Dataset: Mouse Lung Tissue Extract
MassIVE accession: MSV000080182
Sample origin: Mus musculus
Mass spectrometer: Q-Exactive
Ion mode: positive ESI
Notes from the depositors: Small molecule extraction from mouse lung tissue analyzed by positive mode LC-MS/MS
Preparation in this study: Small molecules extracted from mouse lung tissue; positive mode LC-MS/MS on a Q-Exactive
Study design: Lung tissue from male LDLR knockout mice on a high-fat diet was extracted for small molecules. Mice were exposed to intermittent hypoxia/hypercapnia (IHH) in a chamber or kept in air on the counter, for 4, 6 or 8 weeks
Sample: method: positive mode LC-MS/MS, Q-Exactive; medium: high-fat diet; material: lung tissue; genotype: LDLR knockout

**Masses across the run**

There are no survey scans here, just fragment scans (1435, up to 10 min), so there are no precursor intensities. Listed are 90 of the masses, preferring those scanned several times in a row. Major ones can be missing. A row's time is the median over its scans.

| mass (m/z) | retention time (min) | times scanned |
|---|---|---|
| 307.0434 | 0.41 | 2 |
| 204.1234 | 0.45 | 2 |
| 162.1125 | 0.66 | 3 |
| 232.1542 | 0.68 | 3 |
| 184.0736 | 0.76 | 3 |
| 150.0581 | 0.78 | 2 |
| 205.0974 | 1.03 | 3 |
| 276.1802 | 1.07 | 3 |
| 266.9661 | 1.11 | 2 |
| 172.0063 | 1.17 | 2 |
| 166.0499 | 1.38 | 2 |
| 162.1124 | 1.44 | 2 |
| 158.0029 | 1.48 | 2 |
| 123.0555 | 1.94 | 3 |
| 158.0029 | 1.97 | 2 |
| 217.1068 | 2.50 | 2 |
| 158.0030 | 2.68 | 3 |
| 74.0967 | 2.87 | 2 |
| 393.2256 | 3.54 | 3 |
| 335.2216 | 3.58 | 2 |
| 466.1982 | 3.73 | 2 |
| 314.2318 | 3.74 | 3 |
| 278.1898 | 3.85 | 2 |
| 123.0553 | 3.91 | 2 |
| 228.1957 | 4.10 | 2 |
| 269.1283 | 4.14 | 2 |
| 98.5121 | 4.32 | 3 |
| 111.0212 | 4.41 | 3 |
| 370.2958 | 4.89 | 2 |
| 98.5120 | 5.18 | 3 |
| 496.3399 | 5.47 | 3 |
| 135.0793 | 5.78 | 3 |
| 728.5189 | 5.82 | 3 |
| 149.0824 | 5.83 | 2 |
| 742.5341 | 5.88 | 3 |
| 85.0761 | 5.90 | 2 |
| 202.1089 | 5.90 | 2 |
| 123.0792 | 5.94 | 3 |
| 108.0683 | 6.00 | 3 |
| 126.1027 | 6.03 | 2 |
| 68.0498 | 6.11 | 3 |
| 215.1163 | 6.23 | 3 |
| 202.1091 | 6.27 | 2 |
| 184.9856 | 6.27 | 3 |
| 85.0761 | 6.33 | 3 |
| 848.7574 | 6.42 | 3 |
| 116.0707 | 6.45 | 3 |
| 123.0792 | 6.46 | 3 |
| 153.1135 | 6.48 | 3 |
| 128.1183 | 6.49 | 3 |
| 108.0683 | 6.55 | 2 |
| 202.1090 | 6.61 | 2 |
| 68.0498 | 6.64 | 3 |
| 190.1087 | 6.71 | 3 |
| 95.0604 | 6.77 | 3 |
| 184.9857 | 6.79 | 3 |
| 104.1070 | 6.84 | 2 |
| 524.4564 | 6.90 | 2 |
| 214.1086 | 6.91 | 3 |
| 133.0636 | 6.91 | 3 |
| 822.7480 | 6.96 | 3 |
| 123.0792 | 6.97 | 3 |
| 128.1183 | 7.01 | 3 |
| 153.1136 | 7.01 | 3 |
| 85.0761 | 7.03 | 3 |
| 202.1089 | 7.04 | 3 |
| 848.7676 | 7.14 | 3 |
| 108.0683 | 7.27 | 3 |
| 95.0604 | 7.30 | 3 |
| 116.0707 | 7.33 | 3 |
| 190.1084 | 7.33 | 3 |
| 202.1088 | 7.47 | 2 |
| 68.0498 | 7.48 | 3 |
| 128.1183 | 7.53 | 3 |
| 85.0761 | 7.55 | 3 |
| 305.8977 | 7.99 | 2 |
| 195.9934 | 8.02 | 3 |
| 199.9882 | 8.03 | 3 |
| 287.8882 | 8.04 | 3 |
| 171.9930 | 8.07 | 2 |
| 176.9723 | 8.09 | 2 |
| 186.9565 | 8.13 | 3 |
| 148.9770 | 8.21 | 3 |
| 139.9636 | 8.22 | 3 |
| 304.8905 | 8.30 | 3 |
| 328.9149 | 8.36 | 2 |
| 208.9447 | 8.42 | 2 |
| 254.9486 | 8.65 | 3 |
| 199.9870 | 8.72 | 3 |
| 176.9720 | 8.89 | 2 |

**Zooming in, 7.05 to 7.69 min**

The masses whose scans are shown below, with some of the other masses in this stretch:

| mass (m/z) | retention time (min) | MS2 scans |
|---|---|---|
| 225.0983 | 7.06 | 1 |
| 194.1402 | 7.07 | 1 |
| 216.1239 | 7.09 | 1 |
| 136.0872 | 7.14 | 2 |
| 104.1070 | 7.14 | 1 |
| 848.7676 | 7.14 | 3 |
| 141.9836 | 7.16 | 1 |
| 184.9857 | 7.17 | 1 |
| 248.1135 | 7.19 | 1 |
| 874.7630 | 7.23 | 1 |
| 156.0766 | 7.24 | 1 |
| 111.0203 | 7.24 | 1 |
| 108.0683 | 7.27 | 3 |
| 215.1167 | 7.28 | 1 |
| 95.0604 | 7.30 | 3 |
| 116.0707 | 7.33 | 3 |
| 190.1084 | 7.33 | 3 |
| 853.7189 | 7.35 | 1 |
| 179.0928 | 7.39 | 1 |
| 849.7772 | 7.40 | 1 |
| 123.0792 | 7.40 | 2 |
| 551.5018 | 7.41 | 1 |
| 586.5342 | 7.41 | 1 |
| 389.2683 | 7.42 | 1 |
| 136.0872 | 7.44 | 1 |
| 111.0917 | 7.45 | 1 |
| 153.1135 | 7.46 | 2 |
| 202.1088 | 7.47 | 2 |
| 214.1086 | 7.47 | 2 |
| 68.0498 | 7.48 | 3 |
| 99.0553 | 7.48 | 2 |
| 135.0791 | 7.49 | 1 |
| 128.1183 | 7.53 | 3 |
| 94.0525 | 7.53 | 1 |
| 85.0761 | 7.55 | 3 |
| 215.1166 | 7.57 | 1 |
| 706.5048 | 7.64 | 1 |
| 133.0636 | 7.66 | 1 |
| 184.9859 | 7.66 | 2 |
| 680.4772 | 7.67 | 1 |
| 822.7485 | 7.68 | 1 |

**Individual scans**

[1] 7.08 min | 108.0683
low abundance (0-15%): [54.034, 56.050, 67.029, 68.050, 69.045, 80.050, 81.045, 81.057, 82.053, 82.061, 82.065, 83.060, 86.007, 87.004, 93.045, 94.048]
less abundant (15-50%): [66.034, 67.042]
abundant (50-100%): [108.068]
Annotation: Losses from the precursor: HCN to 81.057. Small ions: 93.045 C5H5N2+, 81.045 C4H5N2+, 80.050 C5H6N+, 69.045 C3H5N2+, 68.050 C4H6N+, 67.029 C3H3N2+, 66.034 C4H4N+, 56.050 C3H6N+.

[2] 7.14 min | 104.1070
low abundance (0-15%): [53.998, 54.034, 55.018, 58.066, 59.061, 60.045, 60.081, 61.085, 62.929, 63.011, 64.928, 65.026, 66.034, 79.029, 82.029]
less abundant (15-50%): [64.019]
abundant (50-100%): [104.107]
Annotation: Ion formula C5H14NO+; adduct and structure open.

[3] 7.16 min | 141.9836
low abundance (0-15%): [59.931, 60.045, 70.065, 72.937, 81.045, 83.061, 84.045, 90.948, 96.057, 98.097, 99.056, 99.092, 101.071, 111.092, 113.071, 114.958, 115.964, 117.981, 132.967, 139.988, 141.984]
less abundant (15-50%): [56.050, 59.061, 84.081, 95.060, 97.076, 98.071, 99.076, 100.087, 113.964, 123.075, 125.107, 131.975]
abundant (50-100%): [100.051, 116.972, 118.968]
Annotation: Not annotated.

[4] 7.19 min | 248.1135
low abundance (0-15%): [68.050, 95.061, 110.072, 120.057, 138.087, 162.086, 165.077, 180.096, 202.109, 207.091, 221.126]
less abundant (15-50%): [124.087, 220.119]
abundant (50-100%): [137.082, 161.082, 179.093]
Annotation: Tentative composition C11H14N5O2+.
Peak formulas, by exact mass: 95.061: C5H7N2+ (C6H7N3O2 lost) | 124.087: C6H10N3+ (C5H4N2O2 lost) | 137.082: C6H9N4+ (C5H5NO2 lost) | 161.082: C8H9N4+ (C3H5NO2 lost) | 165.077: C7H9N4O+ (C4H5NO lost) | 179.093: C8H11N4O+ (C3H3NO lost) | 202.109: C10H12N5+ (CH2O2 lost) | 220.119: C10H14N5O+ (CO lost)

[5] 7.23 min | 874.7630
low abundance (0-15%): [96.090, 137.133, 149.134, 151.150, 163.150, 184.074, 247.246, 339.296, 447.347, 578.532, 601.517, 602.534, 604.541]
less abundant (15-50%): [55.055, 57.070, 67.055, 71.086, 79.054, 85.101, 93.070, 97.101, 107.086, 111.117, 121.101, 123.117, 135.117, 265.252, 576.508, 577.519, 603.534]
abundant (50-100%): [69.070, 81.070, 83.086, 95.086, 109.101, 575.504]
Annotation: Tentative composition C58H100NO4+. Another ion of the same compound would help confirm this.
Peak formulas, by exact mass: 55.055: C4H7+ | 57.070: C4H9+ | 67.055: C5H7+ | 69.070: C5H9+ | 71.086: C5H11+ | 79.054: C6H7+ | 81.070: C6H9+ | 83.086: C6H11+ | 85.101: C6H13+ | 93.070: C7H9+ | 95.086: C7H11+ | 97.101: C7H13+ | 107.086: C8H11+ | 109.101: C8H13+ | 111.117: C8H15+ | 121.101: C9H13+ | 123.117: C9H15+ | 135.117: C10H15+ | 137.133: C10H17+ | 265.252: C18H33O+ | 447.347: C28H47O4+ | 575.504: C37H67O4+ | 577.519: C37H69O4+ | 578.532: C40H68NO+ | 601.517: C39H69O4+ | 602.534: C42H68NO+ | 603.534: C39H71O4+

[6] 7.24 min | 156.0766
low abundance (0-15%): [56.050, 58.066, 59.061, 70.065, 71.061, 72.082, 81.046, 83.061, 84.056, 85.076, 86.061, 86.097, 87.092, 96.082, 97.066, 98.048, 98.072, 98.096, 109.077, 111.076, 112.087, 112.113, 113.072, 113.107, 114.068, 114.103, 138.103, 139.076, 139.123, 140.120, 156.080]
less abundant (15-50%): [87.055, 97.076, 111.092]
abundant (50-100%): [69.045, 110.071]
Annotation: [M+H]+ of C6H9N3O2; best candidate, uncertain: histidine, NC(Cc1c[nH]cn1)C(=O)O.
Peak formulas, by exact mass: 59.061: C2H7N2+ (C4H3NO2 lost) | 69.045: C3H5N2+ (C3H5NO2 lost) | 70.065: C4H8N+ (C2H2N2O2 lost) | 71.061: C3H7N2+ (C3H3NO2 lost) | 72.082: C4H10N+ (C2N2O2 lost) | 84.056: C3H6N3+ (C3H4O2 lost) | 85.076: C4H9N2+ (C2HNO2 lost) | 87.055: C3H7N2O+ (C3H3NO lost) | 97.076: C5H9N2+ (CHNO2 lost) | 110.071: C5H8N3+ (CH2O2 lost) | 112.087: C5H10N3+ (CO2 lost)
Structure candidates for C6H9N3O2 [M+H]+, most likely first: histidine, NC(Cc1c[nH]cn1)C(=O)O: 63% | none of these: 37%

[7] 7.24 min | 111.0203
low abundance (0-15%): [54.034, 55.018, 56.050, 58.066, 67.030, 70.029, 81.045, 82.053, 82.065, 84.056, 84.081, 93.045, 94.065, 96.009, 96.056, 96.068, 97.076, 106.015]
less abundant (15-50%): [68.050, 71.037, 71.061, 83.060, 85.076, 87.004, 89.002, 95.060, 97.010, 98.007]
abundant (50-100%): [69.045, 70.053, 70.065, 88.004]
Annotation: No annotation.

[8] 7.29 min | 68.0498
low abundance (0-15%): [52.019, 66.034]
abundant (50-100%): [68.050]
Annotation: Likely formula C4H5N ([M+H]+, ion C4H6N+).

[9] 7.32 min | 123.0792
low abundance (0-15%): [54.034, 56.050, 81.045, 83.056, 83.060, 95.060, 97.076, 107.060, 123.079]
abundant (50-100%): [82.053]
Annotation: Small ions: 83.060 C4H7N2+, 81.045 C4H5N2+.

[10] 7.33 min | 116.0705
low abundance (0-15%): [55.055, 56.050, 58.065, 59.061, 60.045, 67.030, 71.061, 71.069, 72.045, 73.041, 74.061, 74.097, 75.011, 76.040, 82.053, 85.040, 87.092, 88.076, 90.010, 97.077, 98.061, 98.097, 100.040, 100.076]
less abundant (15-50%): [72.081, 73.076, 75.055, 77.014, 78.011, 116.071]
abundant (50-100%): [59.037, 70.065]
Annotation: Likely Proline, O=C(O)C1CCCN1 (C5H9NO2, [M+H]+).
Peak formulas, by exact mass: 56.050: C3H6N+ (C2H4O2 lost) | 58.065: C3H8N+ (C2H2O2 lost) | 60.045: C2H6NO+ (C3H4O lost) | 70.065: C4H8N+ pyrrolinium (proline/pyrrolidine immonium) | 72.045: C3H6NO+ (C2H4O lost) | 72.081: C4H10N+ (CO2 lost) | 74.061: C3H8NO+ (C2H2O lost) | 76.040: C2H6NO2+ (C3H4 lost) | 98.061: C5H8NO+ (H2O lost) | 100.040: C4H6NO2+ (CH4 lost) | 116.071: C5H10NO2+ precursor
Structure candidates for C5H9NO2 [M+H]+, most likely first: Proline, O=C(O)C1CCCN1: 71% | 2-(prop-1-enylamino)acetic acid, CC=CNCC(=O)O: 5% | none of these: 24%

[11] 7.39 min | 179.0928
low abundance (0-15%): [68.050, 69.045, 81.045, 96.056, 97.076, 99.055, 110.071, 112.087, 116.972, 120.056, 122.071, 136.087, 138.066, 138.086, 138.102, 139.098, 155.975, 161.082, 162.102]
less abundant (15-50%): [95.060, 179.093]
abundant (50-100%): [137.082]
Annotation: Likely formula C8H10N4O ([M+H]+, ion C8H11N4O+).
Peak formulas, by exact mass: 68.050: C4H6N+ (C4H5N3O lost) | 95.060: C5H7N2+ (C3H4N2O lost) | 96.056: C4H6N3+ (C4H5NO lost) | 110.071: C5H8N3+ (C3H3NO lost) | 120.056: C6H6N3+ (C2H5NO lost) | 136.087: C7H10N3+ (HNCO lost) | 137.082: C6H9N4+ (C2H2O lost) | 161.082: C8H9N4+ (H2O lost) | 179.093: C8H11N4O+ precursor

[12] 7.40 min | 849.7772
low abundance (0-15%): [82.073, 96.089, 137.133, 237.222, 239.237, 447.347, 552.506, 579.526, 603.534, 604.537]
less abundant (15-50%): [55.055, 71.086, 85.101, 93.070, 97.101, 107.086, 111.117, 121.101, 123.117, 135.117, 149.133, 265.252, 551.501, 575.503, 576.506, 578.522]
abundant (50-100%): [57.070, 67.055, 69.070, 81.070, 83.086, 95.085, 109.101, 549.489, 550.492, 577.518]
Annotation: Tentative composition C53H102NO6+.

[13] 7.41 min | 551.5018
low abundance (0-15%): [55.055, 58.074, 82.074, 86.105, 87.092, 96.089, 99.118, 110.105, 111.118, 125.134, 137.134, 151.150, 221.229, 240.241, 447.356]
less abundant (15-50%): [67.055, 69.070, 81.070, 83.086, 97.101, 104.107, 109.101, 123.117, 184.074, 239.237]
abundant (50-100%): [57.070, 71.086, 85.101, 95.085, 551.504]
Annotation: Tentative composition C35H67O4+.
Peak formulas, by exact mass: 55.055: C4H7+ | 57.070: C4H9+ | 67.055: C5H7+ | 69.070: C5H9+ | 71.086: C5H11+ | 81.070: C6H9+ | 83.086: C6H11+ | 85.101: C6H13+ | 95.085: C7H11+ | 97.101: C7H13+ | 109.101: C8H13+ | 123.117: C9H15+ | 239.237: C16H31O+ | 551.504: C35H67O4+ precursor

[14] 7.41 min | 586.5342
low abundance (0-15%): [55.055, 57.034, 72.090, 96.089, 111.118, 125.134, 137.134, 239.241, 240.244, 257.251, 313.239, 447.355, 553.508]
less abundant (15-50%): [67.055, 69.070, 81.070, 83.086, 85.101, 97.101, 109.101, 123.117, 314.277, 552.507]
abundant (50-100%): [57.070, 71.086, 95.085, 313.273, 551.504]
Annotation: Small ions: 123.117 C9H15+, 109.101 C8H13+, 97.101 C7H13+, 95.085 C7H11+, 85.101 C6H13+, 83.086 C6H11+, 81.070 C6H9+, 71.086 C5H11+, 69.070 C5H9+, 67.055 C5H7+, 57.070 C4H9+, 57.034 C3H5O+, 55.055 C4H7+.

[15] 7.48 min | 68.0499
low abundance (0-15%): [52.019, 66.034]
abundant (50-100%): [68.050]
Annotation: Likely formula C4H5N ([M+H]+, ion C4H6N+).

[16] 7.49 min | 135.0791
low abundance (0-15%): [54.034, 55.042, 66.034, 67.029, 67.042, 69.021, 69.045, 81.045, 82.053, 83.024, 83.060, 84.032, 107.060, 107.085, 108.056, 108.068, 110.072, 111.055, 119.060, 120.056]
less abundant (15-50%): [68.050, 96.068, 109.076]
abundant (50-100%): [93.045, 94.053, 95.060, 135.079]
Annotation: Losses from the precursor: HCN to 108.068. Small ions: 107.060 C6H7N2+, 95.060 C5H7N2+, 93.045 C5H5N2+, 81.045 C4H5N2+, 68.050 C4H6N+.

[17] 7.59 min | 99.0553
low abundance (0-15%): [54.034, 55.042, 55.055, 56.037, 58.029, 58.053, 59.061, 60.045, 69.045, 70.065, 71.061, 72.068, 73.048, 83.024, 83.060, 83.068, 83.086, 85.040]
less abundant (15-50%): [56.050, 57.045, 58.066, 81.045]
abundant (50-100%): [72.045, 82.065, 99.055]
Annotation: Likely formula C4H6N2O ([M+H]+, ion C4H7N2O+).
Peak formulas, by exact mass: 54.034: C3H4N+ (CH3NO lost) | 56.050: C3H6N+ (HNCO lost) | 57.045: C2H5N2+ (C2H2O lost) | 58.029: C2H4NO+ (C2H3N lost) | 71.061: C3H7N2+ (CO lost) | 72.045: C3H6NO+ (HCN lost) | 81.045: C4H5N2+ (H2O lost) | 85.040: C3H5N2O+ (CH2 lost) | 99.055: C4H7N2O+ precursor

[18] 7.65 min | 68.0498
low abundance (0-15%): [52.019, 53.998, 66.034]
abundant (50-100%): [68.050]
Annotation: Likely formula C4H5N ([M+H]+, ion C4H6N+).

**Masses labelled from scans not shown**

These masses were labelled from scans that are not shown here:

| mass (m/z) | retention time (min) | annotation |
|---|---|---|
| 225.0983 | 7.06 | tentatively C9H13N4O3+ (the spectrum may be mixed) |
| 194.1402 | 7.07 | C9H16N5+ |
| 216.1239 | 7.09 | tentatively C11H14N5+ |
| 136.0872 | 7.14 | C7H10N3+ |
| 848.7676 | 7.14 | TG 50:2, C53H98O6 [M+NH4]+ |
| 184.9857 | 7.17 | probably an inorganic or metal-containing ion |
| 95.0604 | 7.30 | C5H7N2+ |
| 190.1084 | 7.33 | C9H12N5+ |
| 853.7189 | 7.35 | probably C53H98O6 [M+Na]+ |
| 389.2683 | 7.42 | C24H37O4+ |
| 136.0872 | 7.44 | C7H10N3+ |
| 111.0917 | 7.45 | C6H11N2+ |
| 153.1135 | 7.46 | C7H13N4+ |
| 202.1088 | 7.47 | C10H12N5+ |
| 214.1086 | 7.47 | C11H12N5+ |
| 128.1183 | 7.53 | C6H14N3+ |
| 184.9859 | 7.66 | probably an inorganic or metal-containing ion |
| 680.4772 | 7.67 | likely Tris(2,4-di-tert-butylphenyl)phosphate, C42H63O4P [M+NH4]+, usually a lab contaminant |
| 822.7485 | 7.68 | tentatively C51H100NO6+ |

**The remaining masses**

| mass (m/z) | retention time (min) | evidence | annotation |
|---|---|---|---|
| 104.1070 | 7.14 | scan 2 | probably C5H14NO+ |
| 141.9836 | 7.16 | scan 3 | no label |
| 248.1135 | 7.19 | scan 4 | tentatively C11H14N5O2+ |
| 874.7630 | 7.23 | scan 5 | tentatively C58H100NO4+ |
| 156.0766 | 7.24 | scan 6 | tentatively histidine, C6H9N3O2 [M+H]+ |
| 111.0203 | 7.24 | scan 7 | no label |
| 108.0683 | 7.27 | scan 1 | no label |
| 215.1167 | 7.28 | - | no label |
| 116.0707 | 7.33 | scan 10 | likely Proline, C5H9NO2 [M+H]+ |
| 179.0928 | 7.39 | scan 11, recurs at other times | probably C8H10N4O [M+H]+ (perhaps background, or a peak's tail) |
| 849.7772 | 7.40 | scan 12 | perhaps an isotope peak of C53H102NO6+ |
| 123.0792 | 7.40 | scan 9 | no label |
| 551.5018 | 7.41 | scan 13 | tentatively C35H67O4+ |
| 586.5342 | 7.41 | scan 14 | no label |
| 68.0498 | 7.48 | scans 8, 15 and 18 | probably C4H5N [M+H]+ |
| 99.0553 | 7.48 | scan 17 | probably C4H6N2O [M+H]+ |
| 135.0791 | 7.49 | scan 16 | no label |
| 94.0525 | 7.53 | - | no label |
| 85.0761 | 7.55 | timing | probably [M+NH4]+ of the molecule that gives 68.0498 (C4H5N) |
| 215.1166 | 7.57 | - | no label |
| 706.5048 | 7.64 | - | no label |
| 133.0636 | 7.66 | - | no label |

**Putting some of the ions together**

- At 7.48 min, 2 masses probably come from one molecule, C4H5N: 68.0498 [M+H]+ and 85.0761 [M+NH4]+.